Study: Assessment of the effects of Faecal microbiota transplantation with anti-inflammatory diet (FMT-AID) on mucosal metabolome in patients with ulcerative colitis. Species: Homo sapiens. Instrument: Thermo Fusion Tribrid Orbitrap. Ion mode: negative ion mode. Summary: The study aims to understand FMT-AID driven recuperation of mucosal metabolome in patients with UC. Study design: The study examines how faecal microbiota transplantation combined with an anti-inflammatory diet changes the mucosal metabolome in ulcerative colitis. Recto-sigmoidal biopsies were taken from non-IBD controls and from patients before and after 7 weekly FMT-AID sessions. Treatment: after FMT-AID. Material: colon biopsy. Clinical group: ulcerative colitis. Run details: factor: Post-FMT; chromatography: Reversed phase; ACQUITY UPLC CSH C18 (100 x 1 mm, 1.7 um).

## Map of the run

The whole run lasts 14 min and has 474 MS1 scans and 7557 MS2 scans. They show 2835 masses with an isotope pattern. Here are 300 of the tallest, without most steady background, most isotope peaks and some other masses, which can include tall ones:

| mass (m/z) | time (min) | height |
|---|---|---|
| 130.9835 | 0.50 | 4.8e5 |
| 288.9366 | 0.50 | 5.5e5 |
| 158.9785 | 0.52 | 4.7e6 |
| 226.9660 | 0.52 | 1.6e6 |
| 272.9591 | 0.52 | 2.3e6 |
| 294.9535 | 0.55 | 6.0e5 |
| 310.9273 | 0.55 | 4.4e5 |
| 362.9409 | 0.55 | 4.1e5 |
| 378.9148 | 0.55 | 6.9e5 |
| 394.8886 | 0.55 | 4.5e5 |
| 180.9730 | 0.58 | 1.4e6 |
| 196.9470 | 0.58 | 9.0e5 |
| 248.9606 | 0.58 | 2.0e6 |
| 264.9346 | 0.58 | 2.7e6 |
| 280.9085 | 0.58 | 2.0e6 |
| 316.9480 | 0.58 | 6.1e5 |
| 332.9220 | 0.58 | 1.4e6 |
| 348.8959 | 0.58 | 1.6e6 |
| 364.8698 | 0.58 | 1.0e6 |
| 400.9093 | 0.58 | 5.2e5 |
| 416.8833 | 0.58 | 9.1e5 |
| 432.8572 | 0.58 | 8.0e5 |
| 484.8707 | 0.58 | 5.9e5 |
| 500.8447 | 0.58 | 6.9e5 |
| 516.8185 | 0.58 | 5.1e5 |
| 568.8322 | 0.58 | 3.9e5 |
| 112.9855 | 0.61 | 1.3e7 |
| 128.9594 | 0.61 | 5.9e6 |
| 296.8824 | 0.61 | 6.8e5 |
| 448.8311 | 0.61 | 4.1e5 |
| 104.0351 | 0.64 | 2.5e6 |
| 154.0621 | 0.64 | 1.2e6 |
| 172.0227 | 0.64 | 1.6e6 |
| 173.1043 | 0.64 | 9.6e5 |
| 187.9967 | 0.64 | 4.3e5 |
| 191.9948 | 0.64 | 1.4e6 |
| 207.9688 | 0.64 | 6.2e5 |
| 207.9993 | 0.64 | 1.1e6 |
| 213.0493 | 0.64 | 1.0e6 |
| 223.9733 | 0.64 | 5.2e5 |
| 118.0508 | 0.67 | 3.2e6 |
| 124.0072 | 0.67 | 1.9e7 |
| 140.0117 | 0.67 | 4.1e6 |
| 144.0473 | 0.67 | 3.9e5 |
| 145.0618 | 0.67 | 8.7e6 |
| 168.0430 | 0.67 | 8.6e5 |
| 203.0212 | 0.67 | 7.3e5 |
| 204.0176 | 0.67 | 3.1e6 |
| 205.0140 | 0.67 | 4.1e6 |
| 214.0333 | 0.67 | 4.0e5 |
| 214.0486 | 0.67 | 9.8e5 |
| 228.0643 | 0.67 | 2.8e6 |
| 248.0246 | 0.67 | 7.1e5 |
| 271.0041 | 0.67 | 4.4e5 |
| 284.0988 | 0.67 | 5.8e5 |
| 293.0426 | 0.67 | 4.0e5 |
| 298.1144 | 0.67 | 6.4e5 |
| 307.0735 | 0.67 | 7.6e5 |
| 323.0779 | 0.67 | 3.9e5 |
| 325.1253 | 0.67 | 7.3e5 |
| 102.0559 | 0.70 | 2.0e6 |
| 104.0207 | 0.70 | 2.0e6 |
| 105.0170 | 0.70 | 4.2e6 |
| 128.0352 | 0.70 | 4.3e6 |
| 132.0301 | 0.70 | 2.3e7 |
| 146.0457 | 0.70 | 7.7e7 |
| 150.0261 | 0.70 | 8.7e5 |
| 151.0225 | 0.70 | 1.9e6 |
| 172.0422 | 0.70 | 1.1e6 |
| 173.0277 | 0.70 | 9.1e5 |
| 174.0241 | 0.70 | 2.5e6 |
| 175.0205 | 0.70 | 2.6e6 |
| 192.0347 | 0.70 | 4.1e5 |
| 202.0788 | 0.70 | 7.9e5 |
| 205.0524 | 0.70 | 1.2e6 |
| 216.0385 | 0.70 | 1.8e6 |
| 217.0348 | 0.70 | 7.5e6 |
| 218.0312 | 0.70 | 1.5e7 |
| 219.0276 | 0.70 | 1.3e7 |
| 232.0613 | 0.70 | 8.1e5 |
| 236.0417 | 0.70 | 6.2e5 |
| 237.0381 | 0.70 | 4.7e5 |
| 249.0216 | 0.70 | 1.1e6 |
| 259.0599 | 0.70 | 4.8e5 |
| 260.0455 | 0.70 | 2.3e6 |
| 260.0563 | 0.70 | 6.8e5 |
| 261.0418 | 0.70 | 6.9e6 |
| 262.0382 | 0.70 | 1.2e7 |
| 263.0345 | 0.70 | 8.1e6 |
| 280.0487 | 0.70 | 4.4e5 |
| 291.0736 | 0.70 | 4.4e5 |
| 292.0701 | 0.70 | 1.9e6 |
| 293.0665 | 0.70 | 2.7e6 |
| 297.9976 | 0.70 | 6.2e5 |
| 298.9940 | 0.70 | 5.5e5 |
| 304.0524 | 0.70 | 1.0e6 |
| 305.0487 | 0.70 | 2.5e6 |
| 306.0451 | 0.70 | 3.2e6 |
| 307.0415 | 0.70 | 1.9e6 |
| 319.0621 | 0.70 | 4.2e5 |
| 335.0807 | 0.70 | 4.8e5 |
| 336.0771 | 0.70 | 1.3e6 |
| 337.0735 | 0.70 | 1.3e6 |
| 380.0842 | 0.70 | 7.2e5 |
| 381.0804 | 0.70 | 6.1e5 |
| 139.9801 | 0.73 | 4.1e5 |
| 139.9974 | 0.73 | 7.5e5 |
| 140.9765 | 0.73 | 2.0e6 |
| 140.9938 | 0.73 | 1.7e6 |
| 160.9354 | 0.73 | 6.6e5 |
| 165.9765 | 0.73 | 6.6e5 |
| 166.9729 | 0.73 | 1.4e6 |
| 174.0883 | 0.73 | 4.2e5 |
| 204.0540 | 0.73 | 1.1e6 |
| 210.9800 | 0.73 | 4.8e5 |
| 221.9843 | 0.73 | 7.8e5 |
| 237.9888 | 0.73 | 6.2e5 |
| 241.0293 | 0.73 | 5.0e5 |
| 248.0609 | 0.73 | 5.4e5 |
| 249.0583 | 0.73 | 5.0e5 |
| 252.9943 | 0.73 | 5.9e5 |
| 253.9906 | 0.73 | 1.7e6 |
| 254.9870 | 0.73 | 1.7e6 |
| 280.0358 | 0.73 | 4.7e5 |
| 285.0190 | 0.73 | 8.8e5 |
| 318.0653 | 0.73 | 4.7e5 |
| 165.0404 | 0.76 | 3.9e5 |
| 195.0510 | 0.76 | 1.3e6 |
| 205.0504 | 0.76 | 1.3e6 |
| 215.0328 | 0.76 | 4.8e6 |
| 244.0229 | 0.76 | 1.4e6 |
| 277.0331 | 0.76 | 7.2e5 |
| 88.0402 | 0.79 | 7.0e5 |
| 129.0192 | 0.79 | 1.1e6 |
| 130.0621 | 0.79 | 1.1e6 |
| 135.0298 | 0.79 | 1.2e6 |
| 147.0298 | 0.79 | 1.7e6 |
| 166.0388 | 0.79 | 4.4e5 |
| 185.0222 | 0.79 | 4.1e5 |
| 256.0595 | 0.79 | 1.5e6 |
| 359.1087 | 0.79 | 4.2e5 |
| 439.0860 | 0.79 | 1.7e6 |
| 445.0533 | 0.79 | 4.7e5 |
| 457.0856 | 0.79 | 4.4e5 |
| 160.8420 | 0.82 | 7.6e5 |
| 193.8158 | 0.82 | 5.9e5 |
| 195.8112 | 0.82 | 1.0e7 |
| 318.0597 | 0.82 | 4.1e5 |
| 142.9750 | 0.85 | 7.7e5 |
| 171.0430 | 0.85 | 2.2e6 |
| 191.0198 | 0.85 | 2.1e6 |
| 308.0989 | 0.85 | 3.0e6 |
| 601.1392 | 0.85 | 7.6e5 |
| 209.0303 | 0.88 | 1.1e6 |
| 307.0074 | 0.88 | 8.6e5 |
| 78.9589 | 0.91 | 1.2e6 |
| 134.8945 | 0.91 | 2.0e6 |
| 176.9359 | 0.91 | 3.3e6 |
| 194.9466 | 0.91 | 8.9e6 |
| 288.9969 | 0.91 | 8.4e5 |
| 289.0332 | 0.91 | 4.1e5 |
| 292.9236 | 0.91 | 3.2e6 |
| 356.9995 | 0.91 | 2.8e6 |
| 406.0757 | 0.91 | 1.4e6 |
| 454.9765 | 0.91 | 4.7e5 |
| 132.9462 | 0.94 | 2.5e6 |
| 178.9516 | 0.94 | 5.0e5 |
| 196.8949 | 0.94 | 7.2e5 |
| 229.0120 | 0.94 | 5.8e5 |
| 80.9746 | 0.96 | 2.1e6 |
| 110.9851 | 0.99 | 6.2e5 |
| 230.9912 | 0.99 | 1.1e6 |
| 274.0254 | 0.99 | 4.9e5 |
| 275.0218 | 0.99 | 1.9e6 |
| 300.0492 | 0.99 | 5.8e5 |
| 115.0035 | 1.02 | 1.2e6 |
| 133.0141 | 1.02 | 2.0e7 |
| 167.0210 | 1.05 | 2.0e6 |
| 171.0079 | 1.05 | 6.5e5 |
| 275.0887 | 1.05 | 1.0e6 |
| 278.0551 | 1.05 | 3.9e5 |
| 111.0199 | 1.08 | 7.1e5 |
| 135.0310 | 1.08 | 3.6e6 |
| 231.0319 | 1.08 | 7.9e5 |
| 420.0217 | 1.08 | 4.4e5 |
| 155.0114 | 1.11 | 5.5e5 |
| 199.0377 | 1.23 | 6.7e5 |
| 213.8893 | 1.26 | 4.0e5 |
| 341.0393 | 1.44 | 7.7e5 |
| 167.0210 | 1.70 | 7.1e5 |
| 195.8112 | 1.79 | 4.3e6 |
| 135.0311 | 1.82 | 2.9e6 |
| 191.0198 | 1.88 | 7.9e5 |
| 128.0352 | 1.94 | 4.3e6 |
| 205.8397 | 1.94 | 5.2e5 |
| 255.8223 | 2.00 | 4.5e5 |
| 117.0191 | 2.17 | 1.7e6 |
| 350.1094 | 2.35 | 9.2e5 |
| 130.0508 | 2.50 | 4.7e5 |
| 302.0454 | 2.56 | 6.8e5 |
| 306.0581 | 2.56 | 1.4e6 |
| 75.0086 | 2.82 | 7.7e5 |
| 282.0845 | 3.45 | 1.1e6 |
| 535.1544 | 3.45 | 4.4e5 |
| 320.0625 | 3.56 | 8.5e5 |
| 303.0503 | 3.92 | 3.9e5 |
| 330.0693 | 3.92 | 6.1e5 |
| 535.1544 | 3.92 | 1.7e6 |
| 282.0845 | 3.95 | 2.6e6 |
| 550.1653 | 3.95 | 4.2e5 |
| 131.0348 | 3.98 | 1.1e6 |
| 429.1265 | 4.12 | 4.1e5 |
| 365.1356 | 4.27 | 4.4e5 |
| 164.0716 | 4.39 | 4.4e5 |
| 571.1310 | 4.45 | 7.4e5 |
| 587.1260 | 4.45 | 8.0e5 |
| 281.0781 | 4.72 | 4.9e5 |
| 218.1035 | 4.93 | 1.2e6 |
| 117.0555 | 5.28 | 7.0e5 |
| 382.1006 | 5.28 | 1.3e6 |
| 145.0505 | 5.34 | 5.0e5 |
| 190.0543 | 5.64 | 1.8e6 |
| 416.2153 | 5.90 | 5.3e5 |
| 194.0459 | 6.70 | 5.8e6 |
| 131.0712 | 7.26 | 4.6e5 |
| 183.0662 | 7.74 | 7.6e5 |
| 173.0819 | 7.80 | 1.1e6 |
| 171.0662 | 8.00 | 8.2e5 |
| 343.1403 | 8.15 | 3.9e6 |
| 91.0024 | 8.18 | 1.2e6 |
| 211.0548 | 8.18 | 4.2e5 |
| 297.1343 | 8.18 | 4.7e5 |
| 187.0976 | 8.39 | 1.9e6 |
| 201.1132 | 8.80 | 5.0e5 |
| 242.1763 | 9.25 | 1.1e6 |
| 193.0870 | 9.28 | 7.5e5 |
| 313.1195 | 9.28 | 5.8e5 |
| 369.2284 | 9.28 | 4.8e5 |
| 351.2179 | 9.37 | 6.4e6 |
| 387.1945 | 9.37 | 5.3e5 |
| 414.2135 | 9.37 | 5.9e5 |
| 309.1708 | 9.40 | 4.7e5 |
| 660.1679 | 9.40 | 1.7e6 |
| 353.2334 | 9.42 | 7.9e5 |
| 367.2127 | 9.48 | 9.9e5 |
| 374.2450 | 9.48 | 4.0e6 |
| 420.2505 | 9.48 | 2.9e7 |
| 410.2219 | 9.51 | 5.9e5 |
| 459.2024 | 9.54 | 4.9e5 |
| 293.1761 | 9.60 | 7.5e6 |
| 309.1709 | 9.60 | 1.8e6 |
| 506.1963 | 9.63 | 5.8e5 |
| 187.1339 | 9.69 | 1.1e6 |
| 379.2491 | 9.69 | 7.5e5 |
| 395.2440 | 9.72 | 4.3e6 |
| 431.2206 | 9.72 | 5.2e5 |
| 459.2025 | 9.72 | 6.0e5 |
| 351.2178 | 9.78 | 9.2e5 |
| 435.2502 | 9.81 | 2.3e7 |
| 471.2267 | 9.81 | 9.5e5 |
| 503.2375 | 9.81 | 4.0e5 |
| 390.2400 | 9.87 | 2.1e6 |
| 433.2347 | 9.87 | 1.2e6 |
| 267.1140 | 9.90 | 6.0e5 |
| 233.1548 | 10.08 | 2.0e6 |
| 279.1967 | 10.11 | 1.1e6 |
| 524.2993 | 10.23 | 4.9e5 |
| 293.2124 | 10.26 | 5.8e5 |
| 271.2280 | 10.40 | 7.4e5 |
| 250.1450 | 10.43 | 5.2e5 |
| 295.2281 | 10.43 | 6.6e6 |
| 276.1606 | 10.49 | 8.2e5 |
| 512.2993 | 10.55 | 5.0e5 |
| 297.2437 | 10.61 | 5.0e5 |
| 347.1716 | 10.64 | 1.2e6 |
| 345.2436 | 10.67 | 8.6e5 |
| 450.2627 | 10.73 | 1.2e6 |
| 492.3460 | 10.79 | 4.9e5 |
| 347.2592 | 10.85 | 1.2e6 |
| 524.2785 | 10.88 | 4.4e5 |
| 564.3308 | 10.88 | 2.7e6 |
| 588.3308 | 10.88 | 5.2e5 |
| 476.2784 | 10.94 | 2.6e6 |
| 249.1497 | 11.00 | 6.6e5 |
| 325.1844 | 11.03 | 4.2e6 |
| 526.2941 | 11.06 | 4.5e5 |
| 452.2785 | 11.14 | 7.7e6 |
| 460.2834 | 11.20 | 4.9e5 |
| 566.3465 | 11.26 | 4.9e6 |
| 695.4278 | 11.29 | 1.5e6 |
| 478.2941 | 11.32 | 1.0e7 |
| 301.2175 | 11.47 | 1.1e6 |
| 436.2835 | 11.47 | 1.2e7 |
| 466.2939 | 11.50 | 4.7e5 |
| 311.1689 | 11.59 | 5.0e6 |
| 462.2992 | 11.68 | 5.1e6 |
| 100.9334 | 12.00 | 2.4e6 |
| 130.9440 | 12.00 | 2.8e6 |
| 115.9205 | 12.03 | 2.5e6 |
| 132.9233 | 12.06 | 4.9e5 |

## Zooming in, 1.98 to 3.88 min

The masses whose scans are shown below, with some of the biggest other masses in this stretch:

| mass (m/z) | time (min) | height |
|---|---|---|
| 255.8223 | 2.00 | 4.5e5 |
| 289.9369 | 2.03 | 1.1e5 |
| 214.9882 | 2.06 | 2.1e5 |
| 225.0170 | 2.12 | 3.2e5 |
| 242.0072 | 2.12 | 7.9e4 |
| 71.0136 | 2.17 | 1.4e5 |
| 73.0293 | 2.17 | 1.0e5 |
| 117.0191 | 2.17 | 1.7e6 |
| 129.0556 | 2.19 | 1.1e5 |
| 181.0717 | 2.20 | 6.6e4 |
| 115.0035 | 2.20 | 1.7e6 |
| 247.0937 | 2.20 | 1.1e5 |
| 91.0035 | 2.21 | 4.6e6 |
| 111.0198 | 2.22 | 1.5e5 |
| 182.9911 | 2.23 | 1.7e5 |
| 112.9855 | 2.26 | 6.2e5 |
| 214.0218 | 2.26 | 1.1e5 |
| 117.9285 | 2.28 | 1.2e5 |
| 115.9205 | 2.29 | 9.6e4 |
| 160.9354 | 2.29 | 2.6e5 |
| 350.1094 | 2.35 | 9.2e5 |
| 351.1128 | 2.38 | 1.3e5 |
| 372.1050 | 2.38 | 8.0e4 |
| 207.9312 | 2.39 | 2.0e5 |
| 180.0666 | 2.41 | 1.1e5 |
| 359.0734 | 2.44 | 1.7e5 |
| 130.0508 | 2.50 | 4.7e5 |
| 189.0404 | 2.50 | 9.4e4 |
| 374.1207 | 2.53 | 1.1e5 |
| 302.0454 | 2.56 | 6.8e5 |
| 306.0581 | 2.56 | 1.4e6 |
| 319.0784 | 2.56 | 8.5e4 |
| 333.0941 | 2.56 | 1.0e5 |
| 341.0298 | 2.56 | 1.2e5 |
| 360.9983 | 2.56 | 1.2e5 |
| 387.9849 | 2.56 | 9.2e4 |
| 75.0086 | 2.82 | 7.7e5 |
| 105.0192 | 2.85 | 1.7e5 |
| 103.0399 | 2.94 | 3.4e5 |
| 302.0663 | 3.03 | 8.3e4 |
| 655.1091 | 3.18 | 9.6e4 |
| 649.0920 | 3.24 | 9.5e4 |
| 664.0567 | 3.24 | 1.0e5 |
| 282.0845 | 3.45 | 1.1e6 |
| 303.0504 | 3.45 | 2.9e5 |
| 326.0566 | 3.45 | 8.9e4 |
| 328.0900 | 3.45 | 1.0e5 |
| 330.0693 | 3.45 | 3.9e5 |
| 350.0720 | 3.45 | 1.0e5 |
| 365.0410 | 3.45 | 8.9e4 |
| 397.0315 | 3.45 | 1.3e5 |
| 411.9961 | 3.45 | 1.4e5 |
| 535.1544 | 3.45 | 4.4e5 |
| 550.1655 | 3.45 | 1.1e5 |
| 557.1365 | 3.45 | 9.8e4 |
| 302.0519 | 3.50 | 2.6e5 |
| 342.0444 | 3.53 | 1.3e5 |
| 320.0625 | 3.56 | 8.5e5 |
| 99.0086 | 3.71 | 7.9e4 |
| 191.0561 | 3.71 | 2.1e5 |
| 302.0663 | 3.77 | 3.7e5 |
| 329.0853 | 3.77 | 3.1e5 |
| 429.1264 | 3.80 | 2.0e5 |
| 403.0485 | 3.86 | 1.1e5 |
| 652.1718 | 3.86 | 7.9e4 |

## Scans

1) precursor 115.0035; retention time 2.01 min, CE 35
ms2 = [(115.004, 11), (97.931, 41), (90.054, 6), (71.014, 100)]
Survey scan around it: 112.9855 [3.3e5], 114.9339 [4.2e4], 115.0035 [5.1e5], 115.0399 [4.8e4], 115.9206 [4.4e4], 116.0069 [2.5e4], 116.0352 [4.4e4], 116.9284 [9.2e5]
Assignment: Ion C4H3O4-, likely [M-H]- of C4H4O4; structure open.
Chance of each structure for C4H4O4 [M-H]-: Fumaric acid, O=C(O)C=CC(=O)O: 0.36 | none of these: 0.64
Peak assignments: 71.014 = C3H3O2- | 115.004 = C4H3O4- (precursor)

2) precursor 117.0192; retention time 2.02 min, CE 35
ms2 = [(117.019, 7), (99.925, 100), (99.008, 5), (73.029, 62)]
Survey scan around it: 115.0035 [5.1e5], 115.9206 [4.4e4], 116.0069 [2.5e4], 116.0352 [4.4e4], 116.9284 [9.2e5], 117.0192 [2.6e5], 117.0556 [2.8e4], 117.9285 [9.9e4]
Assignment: The ion is C4H5O4-. The spectrum may be mixed.

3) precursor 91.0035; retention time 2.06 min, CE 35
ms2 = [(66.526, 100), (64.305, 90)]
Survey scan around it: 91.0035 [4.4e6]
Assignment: Ion formula probably C2H3O4-. This scan alone may not settle the call. Much of the strong signal is not assigned to this ion.

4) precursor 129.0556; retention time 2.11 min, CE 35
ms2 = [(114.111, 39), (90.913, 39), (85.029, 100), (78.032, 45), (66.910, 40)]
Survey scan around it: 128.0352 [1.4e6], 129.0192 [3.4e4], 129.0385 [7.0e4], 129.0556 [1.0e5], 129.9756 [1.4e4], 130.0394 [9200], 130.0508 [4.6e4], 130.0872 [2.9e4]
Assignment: Ion formula probably C6H9O3-. The spectrum may be mixed.
Peak assignments: 85.029 = C4H5O2-

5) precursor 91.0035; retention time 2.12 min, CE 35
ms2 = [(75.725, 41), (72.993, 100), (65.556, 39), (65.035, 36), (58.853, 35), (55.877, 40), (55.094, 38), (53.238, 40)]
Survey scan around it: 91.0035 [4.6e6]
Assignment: Ion formula probably C2H3O4-. This scan alone may not settle the call. Much of the strong signal is not assigned to this ion.

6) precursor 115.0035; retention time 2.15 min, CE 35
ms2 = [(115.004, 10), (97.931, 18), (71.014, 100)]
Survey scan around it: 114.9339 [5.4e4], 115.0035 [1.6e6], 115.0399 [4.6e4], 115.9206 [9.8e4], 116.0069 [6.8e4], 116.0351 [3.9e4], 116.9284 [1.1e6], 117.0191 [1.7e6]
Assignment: [M-H]- of C4H4O4; best candidate, uncertain: Fumaric acid, O=C(O)C=CC(=O)O.
Chance of each structure for C4H4O4 [M-H]-: Fumaric acid, O=C(O)C=CC(=O)O: 0.67 | none of these: 0.33
Peak assignments: 71.014 = C3H3O2- | 115.004 = C4H3O4- (precursor)

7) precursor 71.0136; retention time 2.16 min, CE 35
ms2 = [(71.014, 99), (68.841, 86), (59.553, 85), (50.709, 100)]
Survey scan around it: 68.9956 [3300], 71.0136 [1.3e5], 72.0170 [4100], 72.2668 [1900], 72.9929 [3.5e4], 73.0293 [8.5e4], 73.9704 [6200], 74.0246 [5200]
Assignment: Comes out with scan 6, which has this ion among its fragments, so it may be a piece formed before the scan. Going by this scan only: The ion is C3H3O2-. May be an in-source fragment. Much of the strong signal is not assigned to this ion.

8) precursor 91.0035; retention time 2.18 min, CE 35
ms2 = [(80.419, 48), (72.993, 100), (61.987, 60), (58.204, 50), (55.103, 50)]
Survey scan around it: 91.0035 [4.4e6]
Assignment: Ion formula probably C2H3O4-. This scan alone may not settle the call. Much of the strong signal is not assigned to this ion.

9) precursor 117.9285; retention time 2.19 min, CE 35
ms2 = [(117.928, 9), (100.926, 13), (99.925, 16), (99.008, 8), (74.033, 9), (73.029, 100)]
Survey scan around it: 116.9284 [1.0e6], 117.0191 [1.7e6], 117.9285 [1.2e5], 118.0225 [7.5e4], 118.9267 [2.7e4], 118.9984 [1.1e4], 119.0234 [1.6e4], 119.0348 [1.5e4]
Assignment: Reads as inorganic or metal-containing ion. This scan alone may not settle the call.

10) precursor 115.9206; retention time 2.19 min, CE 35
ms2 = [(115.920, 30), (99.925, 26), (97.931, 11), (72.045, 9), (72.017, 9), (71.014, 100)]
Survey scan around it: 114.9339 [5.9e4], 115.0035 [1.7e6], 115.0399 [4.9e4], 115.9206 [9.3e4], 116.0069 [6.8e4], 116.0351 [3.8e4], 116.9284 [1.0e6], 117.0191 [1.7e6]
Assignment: Not annotated. The spectrum may be mixed.

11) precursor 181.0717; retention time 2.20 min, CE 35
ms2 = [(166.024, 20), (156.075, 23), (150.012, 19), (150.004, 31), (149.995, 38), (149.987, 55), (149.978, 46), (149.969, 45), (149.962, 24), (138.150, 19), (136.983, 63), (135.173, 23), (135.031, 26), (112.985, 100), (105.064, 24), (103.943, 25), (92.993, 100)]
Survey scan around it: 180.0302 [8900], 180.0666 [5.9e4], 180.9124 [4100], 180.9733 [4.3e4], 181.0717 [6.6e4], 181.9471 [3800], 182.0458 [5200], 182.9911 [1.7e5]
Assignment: Ion formula probably C6H13O6-. This scan alone may not settle the call. Much of the strong signal is not assigned to this ion.

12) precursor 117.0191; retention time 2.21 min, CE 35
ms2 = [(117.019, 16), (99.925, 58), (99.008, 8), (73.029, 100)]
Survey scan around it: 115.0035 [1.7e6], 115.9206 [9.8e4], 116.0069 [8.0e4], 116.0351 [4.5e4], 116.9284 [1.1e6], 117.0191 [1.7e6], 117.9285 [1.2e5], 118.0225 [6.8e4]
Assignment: [M-H]- of C4H6O4, probably Succinic acid, O=C(O)CCC(=O)O.
Chance of each structure for C4H6O4 [M-H]-: Succinic acid, O=C(O)CCC(=O)O: 0.75 | none of these: 0.25
Peak assignments: 73.029 = C3H5O2- | 99.008 = C4H3O3- | 117.019 = C4H5O4- (precursor)

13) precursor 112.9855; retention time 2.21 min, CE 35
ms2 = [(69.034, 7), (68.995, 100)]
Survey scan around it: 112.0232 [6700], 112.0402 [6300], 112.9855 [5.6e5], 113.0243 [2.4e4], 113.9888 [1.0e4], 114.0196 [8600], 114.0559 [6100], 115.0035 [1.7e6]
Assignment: [M-H]- of C2HF3O2, probably Trifluoroacetic acid, O=C(O)C(F)(F)F.
Chance of each structure for C2HF3O2 [M-H]-: Trifluoroacetic acid, O=C(O)C(F)(F)F: 0.81 | none of these: 0.19
Peak assignments: 68.995 = CF3-

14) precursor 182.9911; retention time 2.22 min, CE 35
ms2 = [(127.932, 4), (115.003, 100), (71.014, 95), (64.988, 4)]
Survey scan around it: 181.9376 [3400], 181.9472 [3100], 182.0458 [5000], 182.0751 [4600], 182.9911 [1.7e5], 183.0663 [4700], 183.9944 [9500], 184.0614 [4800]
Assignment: Appears at about the same time as scan 6, and together they fit one molecule, C4H4O4, as [M-H]- there and [M-H+HCOONa]- here. So this ion is probably C5H4NaO6-.
Peak assignments: 71.014 = C3H3O2- | 115.003 = C4H3O4-

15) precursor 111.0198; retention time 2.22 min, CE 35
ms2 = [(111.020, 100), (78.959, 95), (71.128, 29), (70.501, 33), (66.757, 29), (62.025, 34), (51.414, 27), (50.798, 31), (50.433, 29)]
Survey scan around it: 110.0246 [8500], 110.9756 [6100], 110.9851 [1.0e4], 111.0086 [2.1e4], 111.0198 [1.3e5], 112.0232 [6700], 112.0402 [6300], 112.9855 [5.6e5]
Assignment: Ion formula probably C4H3N2O2-. This scan alone may not settle the call. Much of the strong signal is not assigned to this ion.

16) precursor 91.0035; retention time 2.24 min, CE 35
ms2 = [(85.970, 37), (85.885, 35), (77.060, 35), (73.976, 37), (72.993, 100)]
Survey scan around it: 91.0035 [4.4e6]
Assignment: Ion formula probably C2H3O4-. This scan alone may not settle the call.

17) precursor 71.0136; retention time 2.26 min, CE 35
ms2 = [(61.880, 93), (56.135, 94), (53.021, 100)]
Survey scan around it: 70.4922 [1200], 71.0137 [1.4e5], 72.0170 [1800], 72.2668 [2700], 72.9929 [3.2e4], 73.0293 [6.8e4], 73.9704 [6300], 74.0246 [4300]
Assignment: Comes out with scan 6, which has this ion among its fragments, so it may be a piece broken off in the ion source. Going by this scan only: The ion is C3H3O2-. This ion alone may not settle the call. Much of the strong signal is not assigned to this ion.

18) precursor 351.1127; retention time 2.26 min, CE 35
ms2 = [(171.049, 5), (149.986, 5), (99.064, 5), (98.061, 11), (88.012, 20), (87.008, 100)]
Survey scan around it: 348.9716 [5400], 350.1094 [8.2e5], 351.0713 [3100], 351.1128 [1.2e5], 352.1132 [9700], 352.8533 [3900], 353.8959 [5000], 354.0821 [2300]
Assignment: Ion C13H20NO10-, likely [M-H]- of C13H21NO10; structure open. Likely class: Organooxygen compounds. The selected precursor is its M+1 isotope peak.

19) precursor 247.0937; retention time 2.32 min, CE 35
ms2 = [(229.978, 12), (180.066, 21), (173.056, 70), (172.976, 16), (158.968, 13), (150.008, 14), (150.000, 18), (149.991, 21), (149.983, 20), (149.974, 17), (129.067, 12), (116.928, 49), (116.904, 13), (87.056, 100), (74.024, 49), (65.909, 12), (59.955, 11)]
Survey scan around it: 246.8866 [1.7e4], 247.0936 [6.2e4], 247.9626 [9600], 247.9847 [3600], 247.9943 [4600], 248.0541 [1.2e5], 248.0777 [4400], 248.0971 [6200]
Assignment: Formula candidates: C9H15N2O6-, score 0.75. Top candidate: [M-H]- of C9H16N2O6. Under C9H15N2O6-: fragments: 173.056 C6H9N2O4-, 129.067 C5H9N2O2-, 87.056 C3H7N2O-, 74.024 C2H4NO2-.

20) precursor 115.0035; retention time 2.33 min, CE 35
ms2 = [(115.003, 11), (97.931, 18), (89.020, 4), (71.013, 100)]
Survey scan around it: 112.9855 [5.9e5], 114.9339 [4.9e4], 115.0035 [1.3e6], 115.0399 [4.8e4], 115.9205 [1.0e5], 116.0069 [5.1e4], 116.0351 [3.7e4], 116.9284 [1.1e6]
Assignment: Ion formula probably C4H3O4-.
Chance of each structure for C4H4O4 [M-H]-: Fumaric acid, O=C(O)C=CC(=O)O: 0.16 | none of these: 0.84
Peak assignments: 71.013 = C3H3O2- | 115.003 = C4H3O4- (precursor)

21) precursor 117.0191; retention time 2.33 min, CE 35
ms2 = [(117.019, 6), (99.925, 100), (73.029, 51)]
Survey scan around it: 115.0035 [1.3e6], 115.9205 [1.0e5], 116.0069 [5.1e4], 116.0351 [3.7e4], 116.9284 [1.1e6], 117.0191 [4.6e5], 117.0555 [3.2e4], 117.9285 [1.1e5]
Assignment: The ion is C4H5O4-. The spectrum may be mixed.

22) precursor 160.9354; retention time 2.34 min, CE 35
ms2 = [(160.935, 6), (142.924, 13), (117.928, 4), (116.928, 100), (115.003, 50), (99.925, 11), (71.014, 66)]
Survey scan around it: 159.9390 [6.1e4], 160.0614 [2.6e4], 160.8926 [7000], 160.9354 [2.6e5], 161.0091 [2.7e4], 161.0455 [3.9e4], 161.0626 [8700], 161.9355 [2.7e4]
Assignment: Probably not a sample metabolite as such: iron adduct ion, FeCH3N3OS-.

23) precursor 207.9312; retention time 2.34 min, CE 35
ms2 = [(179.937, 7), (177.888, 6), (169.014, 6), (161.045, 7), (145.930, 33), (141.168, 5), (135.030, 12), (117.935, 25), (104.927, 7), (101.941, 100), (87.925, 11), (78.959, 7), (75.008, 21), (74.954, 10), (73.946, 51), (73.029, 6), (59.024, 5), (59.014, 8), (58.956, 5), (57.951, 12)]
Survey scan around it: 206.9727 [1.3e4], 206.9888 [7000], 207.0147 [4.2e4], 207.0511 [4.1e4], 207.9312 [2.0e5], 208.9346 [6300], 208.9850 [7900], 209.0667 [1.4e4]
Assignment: Reads as inorganic or metal-containing ion.

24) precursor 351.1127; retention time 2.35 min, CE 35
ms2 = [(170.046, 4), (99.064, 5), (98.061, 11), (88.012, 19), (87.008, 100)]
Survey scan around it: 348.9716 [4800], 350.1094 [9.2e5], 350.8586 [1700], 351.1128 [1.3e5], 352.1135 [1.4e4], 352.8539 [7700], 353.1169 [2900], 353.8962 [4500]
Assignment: Ion C13H20NO10-, likely [M-H]- of C13H21NO10; structure open. Likely class: Organooxygen compounds. The selected precursor is its M+1 isotope peak.

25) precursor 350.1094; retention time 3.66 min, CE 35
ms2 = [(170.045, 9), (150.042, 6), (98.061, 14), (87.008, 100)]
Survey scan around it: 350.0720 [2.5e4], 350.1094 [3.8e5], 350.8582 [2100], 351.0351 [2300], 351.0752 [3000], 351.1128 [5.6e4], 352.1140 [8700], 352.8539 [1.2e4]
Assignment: Ion C13H20NO10-, likely [M-H]- of C13H21NO10; structure open. Likely class: Organooxygen compounds.
Chance of each structure for C13H21NO10 [M-H]-: N-Acetyl-9-O-acetylneuraminic acid, CC(=O)NC1C(O)CC(O)(C(=O)O)OC1C(O)C(O)COC(C)=O: 0.47 | 7-O-Acetyl-N-acetylneuraminic acid, CC(=O)NC1C(O)CC(O)(C(=O)O)OC1C(OC(C)=O)C(O)CO: 0.10 | CC(=O)NC(C(O)CC(=O)C(=O)O)C(O)C(O)C(O)COC(C)=O: 0.05 | CC(=O)NC1C(O)CC(O)(C(=O)O)OC1C(O)C(CO)OC(C)=O: 0.04 | CC(=O)NC1C(OC(C)=O)CC(O)(C(=O)O)OC1C(O)C(O)CO: 0.03 | none of these: 0.31
Peak assignments: 87.008 = C3H3O3- | 98.061 = C5H8NO- | 170.045 = C7H8NO4-

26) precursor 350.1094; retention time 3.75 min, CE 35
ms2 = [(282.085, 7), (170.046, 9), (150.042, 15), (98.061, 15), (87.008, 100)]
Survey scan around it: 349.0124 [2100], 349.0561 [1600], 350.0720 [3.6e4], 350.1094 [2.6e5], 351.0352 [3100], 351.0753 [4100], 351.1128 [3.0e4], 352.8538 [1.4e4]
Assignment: Ion C13H20NO10-, likely [M-H]- of C13H21NO10; structure open. Likely class: Organooxygen compounds.
Chance of each structure for C13H21NO10 [M-H]-: N-Acetyl-9-O-acetylneuraminic acid, CC(=O)NC1C(O)CC(O)(C(=O)O)OC1C(O)C(O)COC(C)=O: 0.47 | 7-O-Acetyl-N-acetylneuraminic acid, CC(=O)NC1C(O)CC(O)(C(=O)O)OC1C(OC(C)=O)C(O)CO: 0.10 | CC(=O)NC(C(O)CC(=O)C(=O)O)C(O)C(O)C(O)COC(C)=O: 0.05 | CC(=O)NC1C(O)CC(O)(C(=O)O)OC1C(O)C(CO)OC(C)=O: 0.04 | CC(=O)NC1C(OC(C)=O)CC(O)(C(=O)O)OC1C(O)C(O)CO: 0.03 | none of these: 0.31
Peak assignments: 87.008 = C3H3O3- | 98.061 = C5H8NO- | 170.046 = C7H8NO4-

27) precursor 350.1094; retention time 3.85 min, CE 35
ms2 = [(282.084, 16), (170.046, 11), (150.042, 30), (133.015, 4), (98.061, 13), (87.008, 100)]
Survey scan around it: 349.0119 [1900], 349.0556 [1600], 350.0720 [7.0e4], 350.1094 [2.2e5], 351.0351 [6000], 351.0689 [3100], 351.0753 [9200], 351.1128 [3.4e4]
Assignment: Ion C13H20NO10-, likely [M-H]- of C13H21NO10; structure open. Likely class: Organooxygen compounds.
Chance of each structure for C13H21NO10 [M-H]-: N-Acetyl-9-O-acetylneuraminic acid, CC(=O)NC1C(O)CC(O)(C(=O)O)OC1C(O)C(O)COC(C)=O: 0.47 | 7-O-Acetyl-N-acetylneuraminic acid, CC(=O)NC1C(O)CC(O)(C(=O)O)OC1C(OC(C)=O)C(O)CO: 0.10 | CC(=O)NC(C(O)CC(=O)C(=O)O)C(O)C(O)C(O)COC(C)=O: 0.05 | CC(=O)NC1C(O)CC(O)(C(=O)O)OC1C(O)C(CO)OC(C)=O: 0.04 | CC(=O)NC1C(OC(C)=O)CC(O)(C(=O)O)OC1C(O)C(O)CO: 0.03 | none of these: 0.31
Peak assignments: 87.008 = C3H3O3- | 98.061 = C5H8NO- | 170.046 = C7H8NO4-

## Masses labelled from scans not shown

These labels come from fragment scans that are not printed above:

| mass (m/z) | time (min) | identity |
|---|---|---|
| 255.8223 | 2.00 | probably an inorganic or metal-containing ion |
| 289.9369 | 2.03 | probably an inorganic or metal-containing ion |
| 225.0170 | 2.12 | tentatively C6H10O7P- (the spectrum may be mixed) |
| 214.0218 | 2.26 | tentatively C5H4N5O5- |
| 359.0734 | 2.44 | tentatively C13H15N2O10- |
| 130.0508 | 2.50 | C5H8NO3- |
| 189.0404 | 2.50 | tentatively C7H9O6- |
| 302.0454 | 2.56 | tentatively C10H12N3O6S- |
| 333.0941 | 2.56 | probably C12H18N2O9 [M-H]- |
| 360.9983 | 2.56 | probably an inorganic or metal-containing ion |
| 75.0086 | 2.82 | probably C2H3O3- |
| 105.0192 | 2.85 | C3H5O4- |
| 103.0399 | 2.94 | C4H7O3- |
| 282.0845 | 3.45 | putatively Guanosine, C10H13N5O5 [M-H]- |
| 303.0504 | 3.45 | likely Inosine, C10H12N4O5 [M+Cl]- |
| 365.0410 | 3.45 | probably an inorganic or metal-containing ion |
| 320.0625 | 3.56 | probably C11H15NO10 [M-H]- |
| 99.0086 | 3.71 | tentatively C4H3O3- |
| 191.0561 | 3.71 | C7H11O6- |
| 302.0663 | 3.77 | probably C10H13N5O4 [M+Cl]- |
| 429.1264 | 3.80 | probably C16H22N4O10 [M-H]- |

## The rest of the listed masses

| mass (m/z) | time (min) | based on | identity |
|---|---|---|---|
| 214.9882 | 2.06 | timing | probably [M+Cl]- of the molecule that gives 225.0170 (tentatively C5H9O5P) |
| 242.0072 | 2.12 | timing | probably [M+NO3]- of the molecule that gives 225.0170 (tentatively C5H9O5P) |
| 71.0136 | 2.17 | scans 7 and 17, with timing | C3H3O2-, probably an in-source fragment of the molecule that gives 115.0035 (tentatively Fumaric acid) |
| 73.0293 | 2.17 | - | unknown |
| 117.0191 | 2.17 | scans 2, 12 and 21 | likely Succinic acid, C4H6O4 [M-H]- |
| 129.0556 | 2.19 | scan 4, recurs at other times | tentatively C6H9O3- (the spectrum may be mixed) (perhaps background, or a peak's tail) |
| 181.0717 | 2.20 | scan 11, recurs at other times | tentatively C6H13O6- (the spectrum may be mixed) (perhaps background, or a peak's tail) |
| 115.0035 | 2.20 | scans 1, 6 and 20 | tentatively Fumaric acid, C4H4O4 [M-H]- |
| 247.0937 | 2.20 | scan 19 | unknown |
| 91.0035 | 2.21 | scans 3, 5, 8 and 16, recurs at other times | tentatively C2H3O4- (the spectrum may be mixed) (perhaps background, or a peak's tail) |
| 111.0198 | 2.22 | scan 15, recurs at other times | tentatively C4H3N2O2- (the spectrum may be mixed) (perhaps background, or a peak's tail) |
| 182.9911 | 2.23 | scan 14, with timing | probably [M-H+HCOONa]- of the molecule that gives 115.0035 (tentatively Fumaric acid) |
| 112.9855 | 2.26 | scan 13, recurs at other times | likely Trifluoroacetic acid, C2HF3O2 [M-H]-, usually a lab contaminant (perhaps background, or a peak's tail) |
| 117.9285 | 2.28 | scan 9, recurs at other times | probably an inorganic or metal-containing ion (perhaps background, or a peak's tail) |
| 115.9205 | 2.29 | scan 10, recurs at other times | unknown (perhaps background, or a peak's tail) |
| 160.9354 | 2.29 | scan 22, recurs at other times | probably an iron adduct ion (perhaps background, or a peak's tail) |
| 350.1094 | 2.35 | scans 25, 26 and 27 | probably C13H21NO10 [M-H]- |
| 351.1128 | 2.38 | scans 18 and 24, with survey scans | probably an isotope peak of 350.1094 |
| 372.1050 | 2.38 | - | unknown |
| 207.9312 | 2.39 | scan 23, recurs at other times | probably an inorganic or metal-containing ion (perhaps background, or a peak's tail) |
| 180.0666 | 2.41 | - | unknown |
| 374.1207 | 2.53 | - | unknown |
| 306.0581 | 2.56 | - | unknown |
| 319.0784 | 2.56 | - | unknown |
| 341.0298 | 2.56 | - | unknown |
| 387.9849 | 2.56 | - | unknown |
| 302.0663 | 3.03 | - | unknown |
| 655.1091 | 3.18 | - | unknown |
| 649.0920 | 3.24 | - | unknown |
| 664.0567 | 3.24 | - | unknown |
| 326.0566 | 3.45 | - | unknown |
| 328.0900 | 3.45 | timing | probably [M+HCOO]- of the molecule that gives 282.0845 (putatively Guanosine) |
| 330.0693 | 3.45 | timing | probably [M+NO3]- of the molecule that gives 303.0504 (likely Inosine) |
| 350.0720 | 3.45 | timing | probably [M-H+HCOONa]- of the molecule that gives 282.0845 (putatively Guanosine) |
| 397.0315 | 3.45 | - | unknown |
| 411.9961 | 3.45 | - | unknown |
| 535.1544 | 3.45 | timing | probably [2M-H]- of the molecule that gives 303.0504 (likely Inosine) |
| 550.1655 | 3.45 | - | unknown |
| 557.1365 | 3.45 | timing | probably [2M+Na-2H]- of the molecule that gives 303.0504 (likely Inosine) |
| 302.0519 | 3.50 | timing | probably [M-H-H2O]- of the molecule that gives 320.0625 (C11H15NO10) |
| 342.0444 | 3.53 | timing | probably [M+Na-2H]- of the molecule that gives 320.0625 (C11H15NO10) |
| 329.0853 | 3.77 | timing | probably [M+NO3]- of the molecule that gives 302.0663 (C10H13N5O4) |
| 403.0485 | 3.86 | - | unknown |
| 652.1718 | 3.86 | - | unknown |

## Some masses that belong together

- At 2.12 min, 3 masses probably come from one molecule, C5H9O5P: 225.0170 [M+HCOO]-, 214.9882 [M+Cl]- and 242.0072 [M+NO3]-.
- At 2.20 min, 3 masses probably come from one molecule, tentatively Fumaric acid (C4H4O4): 115.0035 [M-H]-, 182.9911 [M-H+HCOONa]- and 71.0136 fragment.
- At 3.45 min, 3 masses probably come from one molecule, putatively Guanosine (C10H13N5O5): 282.0845 [M-H]-, 328.0900 [M+HCOO]- and 350.0720 [M-H+HCOONa]-.
- At 3.45 min, 4 masses probably come from one molecule, likely Inosine (C10H12N4O5): 303.0504 [M+Cl]-, 330.0693 [M+NO3]-, 535.1544 [2M-H]- and 557.1365 [2M+Na-2H]-.
- At 3.56 min, 3 masses probably come from one molecule, C11H15NO10: 320.0625 [M-H]-, 342.0444 [M+Na-2H]- and 302.0519 [M-H-H2O]-.
- At 3.77 min, 2 masses probably come from one molecule, C10H13N5O4: 302.0663 [M+Cl]- and 329.0853 [M+NO3]-.